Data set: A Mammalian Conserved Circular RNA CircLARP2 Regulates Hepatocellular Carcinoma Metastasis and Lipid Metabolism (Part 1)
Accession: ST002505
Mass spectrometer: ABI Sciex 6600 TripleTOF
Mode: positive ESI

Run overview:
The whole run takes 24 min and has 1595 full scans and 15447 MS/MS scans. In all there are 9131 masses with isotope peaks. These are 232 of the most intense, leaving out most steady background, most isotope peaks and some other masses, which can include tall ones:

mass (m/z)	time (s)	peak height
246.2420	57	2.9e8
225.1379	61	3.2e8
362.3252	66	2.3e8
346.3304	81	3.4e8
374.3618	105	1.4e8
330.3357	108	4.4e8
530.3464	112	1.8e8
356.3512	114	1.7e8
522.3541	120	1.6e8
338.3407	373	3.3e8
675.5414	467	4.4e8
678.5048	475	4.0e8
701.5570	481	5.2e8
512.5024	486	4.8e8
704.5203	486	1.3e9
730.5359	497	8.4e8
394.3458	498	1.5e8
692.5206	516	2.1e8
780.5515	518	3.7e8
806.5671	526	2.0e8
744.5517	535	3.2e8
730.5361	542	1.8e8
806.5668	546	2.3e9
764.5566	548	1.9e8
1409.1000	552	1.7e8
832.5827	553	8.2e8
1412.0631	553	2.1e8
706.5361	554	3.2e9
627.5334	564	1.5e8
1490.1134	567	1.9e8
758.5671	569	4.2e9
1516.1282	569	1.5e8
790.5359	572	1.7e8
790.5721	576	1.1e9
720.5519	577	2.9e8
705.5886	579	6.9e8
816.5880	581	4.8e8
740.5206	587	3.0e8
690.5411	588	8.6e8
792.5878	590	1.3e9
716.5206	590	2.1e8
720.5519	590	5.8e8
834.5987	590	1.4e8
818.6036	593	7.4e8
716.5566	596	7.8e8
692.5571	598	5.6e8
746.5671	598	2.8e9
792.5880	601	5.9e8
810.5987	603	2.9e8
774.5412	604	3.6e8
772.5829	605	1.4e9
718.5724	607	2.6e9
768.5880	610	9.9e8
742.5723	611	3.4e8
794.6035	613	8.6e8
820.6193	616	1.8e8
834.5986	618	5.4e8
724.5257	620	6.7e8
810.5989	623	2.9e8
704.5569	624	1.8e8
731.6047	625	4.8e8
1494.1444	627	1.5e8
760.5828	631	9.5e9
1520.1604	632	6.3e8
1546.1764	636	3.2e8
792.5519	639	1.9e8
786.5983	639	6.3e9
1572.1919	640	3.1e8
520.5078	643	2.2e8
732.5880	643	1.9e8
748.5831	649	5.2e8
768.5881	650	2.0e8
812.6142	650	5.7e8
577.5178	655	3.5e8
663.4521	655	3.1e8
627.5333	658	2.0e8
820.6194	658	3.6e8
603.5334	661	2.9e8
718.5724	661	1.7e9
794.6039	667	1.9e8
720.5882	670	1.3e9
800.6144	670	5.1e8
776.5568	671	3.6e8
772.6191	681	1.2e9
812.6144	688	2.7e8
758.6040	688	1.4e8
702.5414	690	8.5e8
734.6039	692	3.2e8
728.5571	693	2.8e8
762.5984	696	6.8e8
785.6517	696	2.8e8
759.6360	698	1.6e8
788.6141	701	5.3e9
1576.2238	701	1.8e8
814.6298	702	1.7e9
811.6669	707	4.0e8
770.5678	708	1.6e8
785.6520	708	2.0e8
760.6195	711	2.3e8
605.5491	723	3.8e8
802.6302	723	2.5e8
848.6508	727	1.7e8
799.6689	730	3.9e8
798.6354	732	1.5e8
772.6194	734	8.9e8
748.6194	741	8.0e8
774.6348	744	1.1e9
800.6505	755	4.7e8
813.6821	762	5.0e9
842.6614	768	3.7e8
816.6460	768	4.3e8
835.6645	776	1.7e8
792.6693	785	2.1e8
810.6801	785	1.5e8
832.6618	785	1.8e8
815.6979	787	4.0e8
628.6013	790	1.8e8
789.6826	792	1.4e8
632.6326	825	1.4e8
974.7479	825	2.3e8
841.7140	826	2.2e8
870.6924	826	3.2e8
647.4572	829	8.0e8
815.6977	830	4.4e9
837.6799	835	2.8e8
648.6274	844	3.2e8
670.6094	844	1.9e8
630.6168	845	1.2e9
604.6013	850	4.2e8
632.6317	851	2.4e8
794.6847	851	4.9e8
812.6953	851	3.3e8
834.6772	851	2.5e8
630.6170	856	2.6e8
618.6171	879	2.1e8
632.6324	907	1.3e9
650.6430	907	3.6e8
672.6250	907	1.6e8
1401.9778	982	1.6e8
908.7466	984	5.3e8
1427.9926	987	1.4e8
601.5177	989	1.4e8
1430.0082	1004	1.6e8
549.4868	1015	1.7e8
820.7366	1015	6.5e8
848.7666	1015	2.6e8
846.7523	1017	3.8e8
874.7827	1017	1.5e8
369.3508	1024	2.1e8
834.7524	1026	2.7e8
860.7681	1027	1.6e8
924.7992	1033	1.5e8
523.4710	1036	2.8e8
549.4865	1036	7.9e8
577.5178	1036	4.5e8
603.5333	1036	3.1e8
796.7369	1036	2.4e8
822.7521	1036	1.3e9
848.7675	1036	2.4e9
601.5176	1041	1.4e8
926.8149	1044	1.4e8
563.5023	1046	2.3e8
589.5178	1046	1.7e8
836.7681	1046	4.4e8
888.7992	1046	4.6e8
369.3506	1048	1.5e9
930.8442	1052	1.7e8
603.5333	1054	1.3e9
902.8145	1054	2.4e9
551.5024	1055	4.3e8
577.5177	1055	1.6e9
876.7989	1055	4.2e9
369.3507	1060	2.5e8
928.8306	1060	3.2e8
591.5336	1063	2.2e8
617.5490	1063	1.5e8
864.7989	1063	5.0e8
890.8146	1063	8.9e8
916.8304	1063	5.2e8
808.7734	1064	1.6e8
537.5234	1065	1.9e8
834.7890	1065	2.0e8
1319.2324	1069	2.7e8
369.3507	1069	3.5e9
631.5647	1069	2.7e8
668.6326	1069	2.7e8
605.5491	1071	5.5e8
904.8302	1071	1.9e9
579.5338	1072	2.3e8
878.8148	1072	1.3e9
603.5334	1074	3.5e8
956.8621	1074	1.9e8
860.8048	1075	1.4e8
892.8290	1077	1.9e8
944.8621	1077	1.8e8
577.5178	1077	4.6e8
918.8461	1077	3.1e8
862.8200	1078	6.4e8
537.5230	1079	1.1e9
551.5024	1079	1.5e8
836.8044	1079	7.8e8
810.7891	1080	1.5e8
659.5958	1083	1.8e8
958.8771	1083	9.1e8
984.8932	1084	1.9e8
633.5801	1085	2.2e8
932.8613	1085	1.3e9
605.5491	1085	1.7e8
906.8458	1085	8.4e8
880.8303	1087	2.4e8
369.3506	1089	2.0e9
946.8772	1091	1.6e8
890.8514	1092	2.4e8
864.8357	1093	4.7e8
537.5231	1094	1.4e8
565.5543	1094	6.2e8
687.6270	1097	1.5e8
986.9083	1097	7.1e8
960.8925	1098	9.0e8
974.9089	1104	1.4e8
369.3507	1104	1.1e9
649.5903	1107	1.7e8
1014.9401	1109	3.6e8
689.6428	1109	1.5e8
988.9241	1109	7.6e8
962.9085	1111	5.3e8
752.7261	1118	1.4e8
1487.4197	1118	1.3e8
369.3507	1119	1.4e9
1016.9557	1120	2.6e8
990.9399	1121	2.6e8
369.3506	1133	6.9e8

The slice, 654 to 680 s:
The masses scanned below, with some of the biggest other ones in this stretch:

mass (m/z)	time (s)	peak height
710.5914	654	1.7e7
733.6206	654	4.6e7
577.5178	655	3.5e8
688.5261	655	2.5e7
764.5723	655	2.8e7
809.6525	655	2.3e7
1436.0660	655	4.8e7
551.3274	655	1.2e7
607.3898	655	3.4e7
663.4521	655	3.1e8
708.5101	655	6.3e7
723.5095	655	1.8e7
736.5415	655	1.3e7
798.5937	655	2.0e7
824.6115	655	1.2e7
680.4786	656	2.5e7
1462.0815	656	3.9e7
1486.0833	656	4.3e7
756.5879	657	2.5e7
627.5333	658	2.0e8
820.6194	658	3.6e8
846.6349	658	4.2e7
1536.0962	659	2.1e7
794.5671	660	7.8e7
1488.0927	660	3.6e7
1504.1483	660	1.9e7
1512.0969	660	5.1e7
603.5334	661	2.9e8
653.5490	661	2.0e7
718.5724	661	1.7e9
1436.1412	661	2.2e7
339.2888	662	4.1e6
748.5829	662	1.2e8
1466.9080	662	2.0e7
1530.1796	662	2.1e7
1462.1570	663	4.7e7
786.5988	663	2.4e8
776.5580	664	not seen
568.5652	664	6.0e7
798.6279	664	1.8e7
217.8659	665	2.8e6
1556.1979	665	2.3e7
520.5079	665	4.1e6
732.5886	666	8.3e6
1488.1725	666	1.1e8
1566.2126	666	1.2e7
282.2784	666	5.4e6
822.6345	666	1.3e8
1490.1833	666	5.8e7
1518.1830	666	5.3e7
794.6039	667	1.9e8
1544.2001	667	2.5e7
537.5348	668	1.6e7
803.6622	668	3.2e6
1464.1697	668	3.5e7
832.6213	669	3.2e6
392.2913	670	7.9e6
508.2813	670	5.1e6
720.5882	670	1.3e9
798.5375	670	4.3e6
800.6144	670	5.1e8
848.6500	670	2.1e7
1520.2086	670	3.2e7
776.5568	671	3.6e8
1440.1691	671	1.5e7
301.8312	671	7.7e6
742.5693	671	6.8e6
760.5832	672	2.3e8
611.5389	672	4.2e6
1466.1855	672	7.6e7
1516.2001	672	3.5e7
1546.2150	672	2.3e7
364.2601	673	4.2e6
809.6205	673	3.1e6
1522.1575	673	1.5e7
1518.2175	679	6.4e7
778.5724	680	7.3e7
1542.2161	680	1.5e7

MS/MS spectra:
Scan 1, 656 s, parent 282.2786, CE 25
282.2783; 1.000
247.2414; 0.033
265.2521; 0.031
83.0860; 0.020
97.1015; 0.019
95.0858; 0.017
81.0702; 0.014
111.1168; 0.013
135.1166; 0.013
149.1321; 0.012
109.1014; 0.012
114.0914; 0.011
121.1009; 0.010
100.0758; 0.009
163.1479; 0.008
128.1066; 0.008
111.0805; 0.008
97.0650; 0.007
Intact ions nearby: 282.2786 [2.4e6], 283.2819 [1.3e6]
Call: [M+H]+ of C18H35NO. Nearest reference: FA 18:1 amide; the fit is partial. The chain is known only by its carbons and double bonds. (fatty acid amide).
Peak assignments:
  282.2783 = C18H36NO+ precursor
  265.2521 = C18H33O+
  247.2414 = C18H31+
  149.1321 = C11H17+
  135.1166 = C10H15+
  128.1066 = C7H14NO+
  121.1009 = C9H13+
  114.0914 = C6H12NO+
  111.1168 = C8H15+
  111.0805 = C7H11O+
  109.1014 = C8H13+
  100.0758 = C5H10NO+
  97.1015 = C7H13+
  97.0650 = C6H9O+
  95.0858 = C7H11+
  83.0860 = C6H11+
  81.0702 = C6H9+

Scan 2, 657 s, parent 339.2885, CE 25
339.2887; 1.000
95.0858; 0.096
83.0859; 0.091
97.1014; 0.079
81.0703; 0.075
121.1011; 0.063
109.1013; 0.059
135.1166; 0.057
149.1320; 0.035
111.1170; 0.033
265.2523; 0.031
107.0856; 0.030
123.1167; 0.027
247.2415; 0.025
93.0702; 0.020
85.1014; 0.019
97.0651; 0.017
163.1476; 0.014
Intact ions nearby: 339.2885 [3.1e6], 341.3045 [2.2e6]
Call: The ion is C21H39O3+. (p = 1.00). Likely class: Glycerolipids. Possibly formed in the source.
Peak assignments:
  339.2887 = C21H39O3+ precursor
  265.2523 = C18H33O+
  247.2415 = C18H31+
  163.1476 = C12H19+
  149.1320 = C11H17+
  135.1166 = C10H15+
  123.1167 = C9H15+
  121.1011 = C9H13+
  111.1170 = C8H15+
  109.1013 = C8H13+
  107.0856 = C8H11+
  97.1014 = C7H13+
  97.0651 = C6H9O+
  95.0858 = C7H11+
  93.0702 = C7H9+
  85.1014 = C6H13+
  83.0859 = C6H11+
  81.0703 = C6H9+

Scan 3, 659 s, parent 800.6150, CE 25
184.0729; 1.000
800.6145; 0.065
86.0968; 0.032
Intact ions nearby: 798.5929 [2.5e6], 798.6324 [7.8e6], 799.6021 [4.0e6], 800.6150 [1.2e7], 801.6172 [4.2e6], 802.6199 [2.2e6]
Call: Ion C45H87NO8P+, likely [M+H]+ of C45H86NO8P; structure open. (p = 0.98). Likely class: Glycerophospholipids.
Peak assignments:
  800.6145 = C45H87NO8P+ precursor
  184.0729 = C5H15NO4P+

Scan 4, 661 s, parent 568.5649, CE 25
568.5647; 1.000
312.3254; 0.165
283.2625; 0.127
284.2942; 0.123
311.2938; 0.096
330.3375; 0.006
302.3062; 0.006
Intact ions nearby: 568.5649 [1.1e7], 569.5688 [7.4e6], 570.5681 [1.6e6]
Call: The ion is C36H74NO3+. (p = 0.99). Likely class: Fatty Acyls.
Peak assignments:
  568.5647 = C36H74NO3+ precursor
  312.3254 = C20H42NO+
  311.2938 = C20H39O2+
  284.2942 = C18H38NO+
  283.2625 = C18H35O2+

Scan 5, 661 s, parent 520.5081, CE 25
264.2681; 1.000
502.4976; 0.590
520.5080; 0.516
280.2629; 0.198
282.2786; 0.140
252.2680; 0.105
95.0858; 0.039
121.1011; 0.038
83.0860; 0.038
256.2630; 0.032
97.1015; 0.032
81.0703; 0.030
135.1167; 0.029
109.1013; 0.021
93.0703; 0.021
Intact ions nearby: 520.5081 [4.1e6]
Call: [M+H-H2O]+ of Cer 18:1;O2/16:0, C34H67NO3 (rule-based lipid annotation).
Peak assignments:
  520.5080 = C34H66NO2+ precursor
  502.4976 = C34H64NO+
  282.2786 = C18H36NO+
  280.2629 = C18H34NO+
  264.2681 = C18H34N+
  252.2680 = C17H34N+

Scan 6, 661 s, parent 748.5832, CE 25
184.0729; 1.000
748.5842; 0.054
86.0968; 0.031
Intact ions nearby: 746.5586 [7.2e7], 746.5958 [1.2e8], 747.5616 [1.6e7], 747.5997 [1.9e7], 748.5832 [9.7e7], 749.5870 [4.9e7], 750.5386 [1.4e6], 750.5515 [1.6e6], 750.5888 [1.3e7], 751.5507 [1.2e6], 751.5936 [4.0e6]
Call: phosphatidylcholine; PC 33:0; C41H82NO8P; [M+H]+. Sum composition; the individual chains are not resolved.
Peak assignments:
  748.5842 = C41H83NO8P+ precursor
  184.0729 = C5H15NO4P+

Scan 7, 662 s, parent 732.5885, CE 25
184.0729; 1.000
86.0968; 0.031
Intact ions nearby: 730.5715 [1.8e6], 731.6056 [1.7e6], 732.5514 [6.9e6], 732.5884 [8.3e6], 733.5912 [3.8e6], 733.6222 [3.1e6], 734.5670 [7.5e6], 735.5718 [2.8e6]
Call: Ion C41H83NO7P+, likely [M+H]+ of C41H82NO7P; structure open. (p = 0.99). Likely class: Glycerophospholipids.
Peak assignments:
  184.0729 = C5H15NO4P+

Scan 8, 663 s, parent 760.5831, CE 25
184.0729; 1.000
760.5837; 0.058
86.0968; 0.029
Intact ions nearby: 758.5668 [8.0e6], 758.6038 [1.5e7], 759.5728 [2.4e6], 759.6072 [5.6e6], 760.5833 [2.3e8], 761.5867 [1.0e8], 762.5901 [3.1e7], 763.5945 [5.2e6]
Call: Ion C42H83NO8P+, likely [M+H]+ of C42H82NO8P; structure open. (p = 0.94). Likely class: Glycerophospholipids.
Peak assignments:
  760.5837 = C42H83NO8P+ precursor
  184.0729 = C5H15NO4P+

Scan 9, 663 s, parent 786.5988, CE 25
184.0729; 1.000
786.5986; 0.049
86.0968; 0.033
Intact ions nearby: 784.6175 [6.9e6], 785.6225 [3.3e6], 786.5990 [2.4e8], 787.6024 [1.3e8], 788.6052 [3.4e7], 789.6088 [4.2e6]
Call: The ion is C44H85NO8P+. (p = 1.00). Likely class: Glycerophospholipids.
Peak assignments:
  786.5986 = C44H85NO8P+ precursor
  184.0729 = C5H15NO4P+

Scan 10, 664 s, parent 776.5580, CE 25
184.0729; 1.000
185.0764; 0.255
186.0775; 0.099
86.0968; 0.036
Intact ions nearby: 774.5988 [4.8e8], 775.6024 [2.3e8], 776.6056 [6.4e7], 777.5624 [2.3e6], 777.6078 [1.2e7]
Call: The ion is C45H79NO7P+. (p = 0.95). Likely class: Glycerophospholipids.
Peak assignments:
  184.0729 = C5H15NO4P+

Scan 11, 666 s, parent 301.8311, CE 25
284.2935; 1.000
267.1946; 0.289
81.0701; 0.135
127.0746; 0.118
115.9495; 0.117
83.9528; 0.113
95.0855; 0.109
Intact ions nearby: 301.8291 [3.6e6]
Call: By mass alone: 95.0855 C7H11+, 81.0701 C6H9+.

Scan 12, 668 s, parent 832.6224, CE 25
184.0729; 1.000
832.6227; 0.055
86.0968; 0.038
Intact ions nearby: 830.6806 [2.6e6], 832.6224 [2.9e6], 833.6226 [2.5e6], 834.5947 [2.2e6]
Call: Ion C49H87NO7P+, likely [M+H]+ of C49H86NO7P; structure open. (p = 0.87). Likely class: Glycerophospholipids.
Peak assignments:
  832.6227 = C49H87NO7P+ precursor
  184.0729 = C5H15NO4P+

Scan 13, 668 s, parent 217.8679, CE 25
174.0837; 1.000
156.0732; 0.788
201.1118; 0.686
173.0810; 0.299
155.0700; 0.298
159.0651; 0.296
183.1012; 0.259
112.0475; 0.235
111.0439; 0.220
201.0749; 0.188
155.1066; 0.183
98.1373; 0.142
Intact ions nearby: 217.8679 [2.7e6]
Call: No confident match or formula.

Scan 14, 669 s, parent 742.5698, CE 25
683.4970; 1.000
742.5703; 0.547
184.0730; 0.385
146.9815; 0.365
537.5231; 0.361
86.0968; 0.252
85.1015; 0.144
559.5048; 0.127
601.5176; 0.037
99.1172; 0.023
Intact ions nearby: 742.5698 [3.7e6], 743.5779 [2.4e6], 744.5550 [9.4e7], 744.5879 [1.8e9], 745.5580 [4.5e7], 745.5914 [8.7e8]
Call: Best ion formula, uncertain: C40H82NNaO7P+. (p = 0.70). Likely class: Glycerophospholipids. A better scan would help confirm this.
Peak assignments:
  742.5703 = C40H82NNaO7P+ precursor
  683.4970 = C37H73NaO7P+
  559.5048 = C35H68NaO3+
  537.5231 = C35H69O3+
  146.9815 = C2H5NaO4P+
  86.0968 = C5H12N+
  85.1015 = C6H13+

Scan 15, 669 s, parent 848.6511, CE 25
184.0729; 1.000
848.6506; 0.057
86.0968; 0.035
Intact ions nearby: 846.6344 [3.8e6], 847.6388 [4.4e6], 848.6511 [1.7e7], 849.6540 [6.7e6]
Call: Ion C50H91NO7P+, likely [M+H]+ of C50H90NO7P; structure open. A better scan would help confirm this. (p = 0.75).
Peak assignments:
  848.6506 = C50H91NO7P+ precursor
  184.0729 = C5H15NO4P+

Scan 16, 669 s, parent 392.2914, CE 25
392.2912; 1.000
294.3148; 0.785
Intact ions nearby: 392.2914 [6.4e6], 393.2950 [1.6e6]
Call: Best ion formula, uncertain: C20H43NO4P+. (p = 0.65).
Peak assignments:
  392.2912 = C20H43NO4P+ precursor
  294.3148 = C20H40N+

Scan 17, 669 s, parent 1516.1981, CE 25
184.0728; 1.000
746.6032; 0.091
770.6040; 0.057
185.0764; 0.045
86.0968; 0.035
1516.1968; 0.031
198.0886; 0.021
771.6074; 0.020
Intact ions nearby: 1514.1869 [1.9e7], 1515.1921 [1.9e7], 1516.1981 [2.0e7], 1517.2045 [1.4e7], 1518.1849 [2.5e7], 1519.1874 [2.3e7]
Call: Best ion formula, uncertain: C86H169N2O14P2+.
Peak assignments:
  1516.1968 = C86H169N2O14P2+ precursor
  184.0728 = C5H15NO4P+

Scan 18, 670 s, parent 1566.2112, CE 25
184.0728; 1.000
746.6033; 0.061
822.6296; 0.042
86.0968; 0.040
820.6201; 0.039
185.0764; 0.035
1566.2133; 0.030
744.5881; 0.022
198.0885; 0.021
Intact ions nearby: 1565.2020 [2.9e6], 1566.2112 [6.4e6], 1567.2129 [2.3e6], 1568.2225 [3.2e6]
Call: Probably PC O-36:2, C44H86NO7P, as [2M+Na]+. This ion alone may not settle the call. (p = 0.85).
Peak assignments:
  1566.2133 = C88H172N2NaO14P2+ precursor
  86.0968 = C5H12N+

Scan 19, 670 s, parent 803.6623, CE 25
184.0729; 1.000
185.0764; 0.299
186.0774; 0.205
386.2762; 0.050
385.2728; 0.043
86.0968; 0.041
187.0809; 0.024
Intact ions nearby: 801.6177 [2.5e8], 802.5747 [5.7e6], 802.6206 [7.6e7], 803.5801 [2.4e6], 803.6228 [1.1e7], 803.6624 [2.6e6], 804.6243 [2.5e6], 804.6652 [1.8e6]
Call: Best ion formula, uncertain: C45H92N2O7P+. (p = 0.72) The spectrum may be mixed.
Peak assignments:
  184.0729 = C5H15NO4P+
  86.0968 = C5H12N+

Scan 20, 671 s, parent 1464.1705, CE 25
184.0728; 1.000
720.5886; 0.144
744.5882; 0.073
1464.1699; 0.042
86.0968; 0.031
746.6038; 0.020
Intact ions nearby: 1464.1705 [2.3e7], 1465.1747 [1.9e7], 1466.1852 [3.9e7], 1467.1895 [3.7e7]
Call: Probably PC O-33:1, C41H82NO7P, as [2M+H]+. This ion alone may not settle the call. (p = 0.88).
Peak assignments:
  1464.1699 = C82H165N2O14P2+ precursor
  184.0728 = C5H15NO4P+

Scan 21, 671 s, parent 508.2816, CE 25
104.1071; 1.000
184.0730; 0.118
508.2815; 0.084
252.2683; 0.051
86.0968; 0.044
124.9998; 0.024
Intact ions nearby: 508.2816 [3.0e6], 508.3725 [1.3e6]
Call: Candidate ion formulas, none certain: C27H43NO6P+, score 0.51. Top candidate: [M+H]+ of C27H42NO6P. If C27H43NO6P+: assigned ions: 252.2683 C17H34N+, 184.0730 C5H15NO4P+, 104.1071 C5H14NO+, 86.0968 C5H12N+.

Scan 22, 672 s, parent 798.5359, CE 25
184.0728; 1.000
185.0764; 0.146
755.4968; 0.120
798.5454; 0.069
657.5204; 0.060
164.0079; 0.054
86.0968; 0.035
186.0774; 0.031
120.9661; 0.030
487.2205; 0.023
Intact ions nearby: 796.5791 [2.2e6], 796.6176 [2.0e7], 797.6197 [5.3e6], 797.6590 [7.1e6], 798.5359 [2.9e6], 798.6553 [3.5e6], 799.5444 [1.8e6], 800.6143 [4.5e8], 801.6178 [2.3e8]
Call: Best ion formula, uncertain: C45H78NNaO7P+. (p = 0.85) Likely class: Glycerophospholipids. The spectrum may be mixed.
Peak assignments:
  798.5454 = C45H78NNaO7P+ precursor
  755.4968 = C43H73NaO7P+
  164.0079 = C2H8NNaO4P+

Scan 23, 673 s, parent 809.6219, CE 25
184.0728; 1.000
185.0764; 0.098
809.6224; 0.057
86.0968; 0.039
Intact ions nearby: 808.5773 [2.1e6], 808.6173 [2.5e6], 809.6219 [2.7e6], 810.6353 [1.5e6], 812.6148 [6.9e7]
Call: Best ion formula, uncertain: C47H87NO7P+.

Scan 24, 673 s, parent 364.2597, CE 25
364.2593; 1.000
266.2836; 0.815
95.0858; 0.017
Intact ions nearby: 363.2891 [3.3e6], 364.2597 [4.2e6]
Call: Probably SPBP 18:0;O2, C18H40NO5P, as [M+H-H2O]+. (p = 0.73).
Peak assignments:
  364.2593 = C18H39NO4P+ precursor
  266.2836 = C18H36N+

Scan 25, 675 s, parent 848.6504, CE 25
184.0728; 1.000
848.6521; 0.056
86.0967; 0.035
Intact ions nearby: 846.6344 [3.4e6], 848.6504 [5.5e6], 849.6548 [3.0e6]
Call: Ion C50H91NO7P+, likely [M+H]+ of C50H90NO7P; structure open. (p = 0.81).
Peak assignments:
  848.6521 = C50H91NO7P+ precursor
  184.0728 = C5H15NO4P+

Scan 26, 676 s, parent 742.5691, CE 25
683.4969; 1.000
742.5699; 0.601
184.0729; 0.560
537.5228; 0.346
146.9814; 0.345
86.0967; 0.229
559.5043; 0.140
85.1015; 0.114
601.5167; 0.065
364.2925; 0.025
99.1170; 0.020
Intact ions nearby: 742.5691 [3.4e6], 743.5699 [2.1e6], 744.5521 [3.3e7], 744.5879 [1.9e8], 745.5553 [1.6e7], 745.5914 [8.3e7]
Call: Best ion formula, uncertain: C40H82NNaO7P+. (p = 0.68). Likely class: Glycerophospholipids. A better scan would help confirm this.
Peak assignments:
  742.5699 = C40H82NNaO7P+ precursor
  683.4969 = C37H73NaO7P+
  537.5228 = C35H69O3+
  146.9814 = C2H5NaO4P+
  86.0967 = C5H12N+
  85.1015 = C6H13+

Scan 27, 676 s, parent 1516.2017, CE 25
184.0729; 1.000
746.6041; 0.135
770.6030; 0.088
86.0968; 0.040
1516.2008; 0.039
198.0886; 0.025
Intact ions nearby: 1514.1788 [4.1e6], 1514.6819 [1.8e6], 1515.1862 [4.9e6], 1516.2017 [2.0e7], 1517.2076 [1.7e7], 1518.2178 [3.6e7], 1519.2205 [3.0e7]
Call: Best ion formula, uncertain: C86H169N2O14P2+.
Peak assignments:
  1516.2008 = C86H169N2O14P2+ precursor
  184.0729 = C5H15NO4P+
  86.0968 = C5H12N+

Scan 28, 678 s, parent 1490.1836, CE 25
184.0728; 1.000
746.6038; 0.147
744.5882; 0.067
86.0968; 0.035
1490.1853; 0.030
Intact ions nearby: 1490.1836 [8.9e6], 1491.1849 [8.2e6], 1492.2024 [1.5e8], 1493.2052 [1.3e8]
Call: Probably PC O-33:0, C41H84NO7P, as [2M+Na]+. This ion alone may not settle the call. (p = 0.81)

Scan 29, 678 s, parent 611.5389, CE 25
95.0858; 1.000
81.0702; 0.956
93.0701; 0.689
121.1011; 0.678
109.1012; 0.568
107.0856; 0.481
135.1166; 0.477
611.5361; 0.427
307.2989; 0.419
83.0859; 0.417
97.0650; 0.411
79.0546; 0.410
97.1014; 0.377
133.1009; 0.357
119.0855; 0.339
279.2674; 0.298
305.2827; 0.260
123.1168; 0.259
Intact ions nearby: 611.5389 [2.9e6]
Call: Best ion formula, uncertain: C41H71O3+. (p = 0.73).
Peak assignments:
  611.5361 = C41H71O3+ precursor
  307.2989 = C21H39O+
  135.1166 = C10H15+
  133.1009 = C10H13+
  123.1168 = C9H15+
  121.1011 = C9H13+
  119.0855 = C9H11+
  109.1012 = C8H13+
  107.0856 = C8H11+
  97.1014 = C7H13+
  97.0650 = C6H9O+
  95.0858 = C7H11+
  93.0701 = C7H9+
  83.0859 = C6H11+
  81.0702 = C6H9+
  79.0546 = C6H7+

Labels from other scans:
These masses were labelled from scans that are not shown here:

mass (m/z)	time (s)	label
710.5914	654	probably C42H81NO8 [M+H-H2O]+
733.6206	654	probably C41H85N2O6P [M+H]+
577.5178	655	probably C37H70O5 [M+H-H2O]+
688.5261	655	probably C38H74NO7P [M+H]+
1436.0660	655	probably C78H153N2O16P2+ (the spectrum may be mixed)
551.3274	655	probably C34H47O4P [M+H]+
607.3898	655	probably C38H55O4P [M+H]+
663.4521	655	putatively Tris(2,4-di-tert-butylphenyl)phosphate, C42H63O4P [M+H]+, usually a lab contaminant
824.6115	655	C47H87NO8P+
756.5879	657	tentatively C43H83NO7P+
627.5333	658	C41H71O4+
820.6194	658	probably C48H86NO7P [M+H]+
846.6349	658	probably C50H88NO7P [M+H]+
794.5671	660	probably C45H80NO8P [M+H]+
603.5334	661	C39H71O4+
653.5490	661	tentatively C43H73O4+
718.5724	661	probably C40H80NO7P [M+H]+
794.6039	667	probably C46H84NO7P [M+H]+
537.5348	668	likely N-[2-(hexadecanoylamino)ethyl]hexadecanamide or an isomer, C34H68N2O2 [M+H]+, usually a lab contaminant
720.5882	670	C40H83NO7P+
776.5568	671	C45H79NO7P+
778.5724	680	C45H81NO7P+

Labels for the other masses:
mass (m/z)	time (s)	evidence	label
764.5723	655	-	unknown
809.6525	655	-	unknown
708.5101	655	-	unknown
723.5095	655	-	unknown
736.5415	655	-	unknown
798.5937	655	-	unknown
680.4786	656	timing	probably [M+NH4]+ of the molecule that gives 663.4521 (putatively Tris(2,4-di-tert-butylphenyl)phosphate), usually a lab contaminant
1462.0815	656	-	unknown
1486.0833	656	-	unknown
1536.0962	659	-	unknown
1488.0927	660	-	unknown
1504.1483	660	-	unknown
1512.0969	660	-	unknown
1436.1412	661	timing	probably [2M+H]+ of the molecule that gives 718.5724 (C40H80NO7P)
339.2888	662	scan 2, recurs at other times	C21H39O3+ (perhaps background, or a peak's tail)
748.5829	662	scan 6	PC 33:0, C41H82NO8P [M+H]+
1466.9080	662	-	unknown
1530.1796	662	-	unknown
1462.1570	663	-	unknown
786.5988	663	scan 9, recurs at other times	C44H85NO8P+ (perhaps background, or a peak's tail)
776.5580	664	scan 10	C45H79NO7P+ (not in the survey scan, so doubtful)
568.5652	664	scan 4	C36H74NO3+
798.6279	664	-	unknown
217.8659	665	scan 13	unknown
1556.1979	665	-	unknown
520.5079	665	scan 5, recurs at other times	Cer 18:1;O2/16:0, C34H67NO3 [M+H-H2O]+ (perhaps background, or a peak's tail)
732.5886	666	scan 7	probably C41H82NO7P [M+H]+
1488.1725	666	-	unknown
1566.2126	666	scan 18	likely PC O-36:2, C44H86NO7P [2M+Na]+
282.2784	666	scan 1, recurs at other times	tentatively FA 18:1 amide or an isomer, C18H35NO [M+H]+, usually a lab contaminant (perhaps background, or a peak's tail)
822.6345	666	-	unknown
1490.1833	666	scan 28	likely PC O-33:0, C41H84NO7P [2M+Na]+
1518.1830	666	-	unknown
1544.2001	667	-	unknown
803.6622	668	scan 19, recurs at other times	tentatively C45H92N2O7P+ (the spectrum may be mixed) (perhaps background, or a peak's tail)
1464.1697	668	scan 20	likely PC O-33:1, C41H82NO7P [2M+H]+
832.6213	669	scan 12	probably C49H86NO7P [M+H]+
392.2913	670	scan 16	tentatively C20H43NO4P+
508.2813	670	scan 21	unknown
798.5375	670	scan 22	tentatively C45H78NNaO7P+ (the spectrum may be mixed)
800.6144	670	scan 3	probably C45H86NO8P [M+H]+
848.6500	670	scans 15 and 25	probably C50H90NO7P [M+H]+
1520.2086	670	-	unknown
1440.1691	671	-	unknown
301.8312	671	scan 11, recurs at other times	unknown (perhaps background, or a peak's tail)
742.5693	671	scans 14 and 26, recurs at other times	tentatively C40H82NNaO7P+ (perhaps background, or a peak's tail)
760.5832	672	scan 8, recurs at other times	probably C42H82NO8P [M+H]+ (perhaps background, or a peak's tail)
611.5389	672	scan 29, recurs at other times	tentatively C41H71O3+ (perhaps background, or a peak's tail)
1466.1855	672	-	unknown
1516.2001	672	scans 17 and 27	tentatively C86H169N2O14P2+
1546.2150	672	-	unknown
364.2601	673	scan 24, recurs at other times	likely SPBP 18:0;O2, C18H40NO5P [M+H-H2O]+ (perhaps background, or a peak's tail)
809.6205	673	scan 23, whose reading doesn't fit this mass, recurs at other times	unknown (perhaps background, or a peak's tail)
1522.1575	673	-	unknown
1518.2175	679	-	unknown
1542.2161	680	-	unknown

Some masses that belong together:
- At 655 s, 2 masses probably come from one molecule, putatively Tris(2,4-di-tert-butylphenyl)phosphate (C42H63O4P), usually a lab contaminant: 663.4521 [M+H]+ and 680.4786 [M+NH4]+.
- At 661 s, 2 masses probably come from one molecule, C40H80NO7P: 718.5724 [M+H]+ and 1436.1412 [2M+H]+.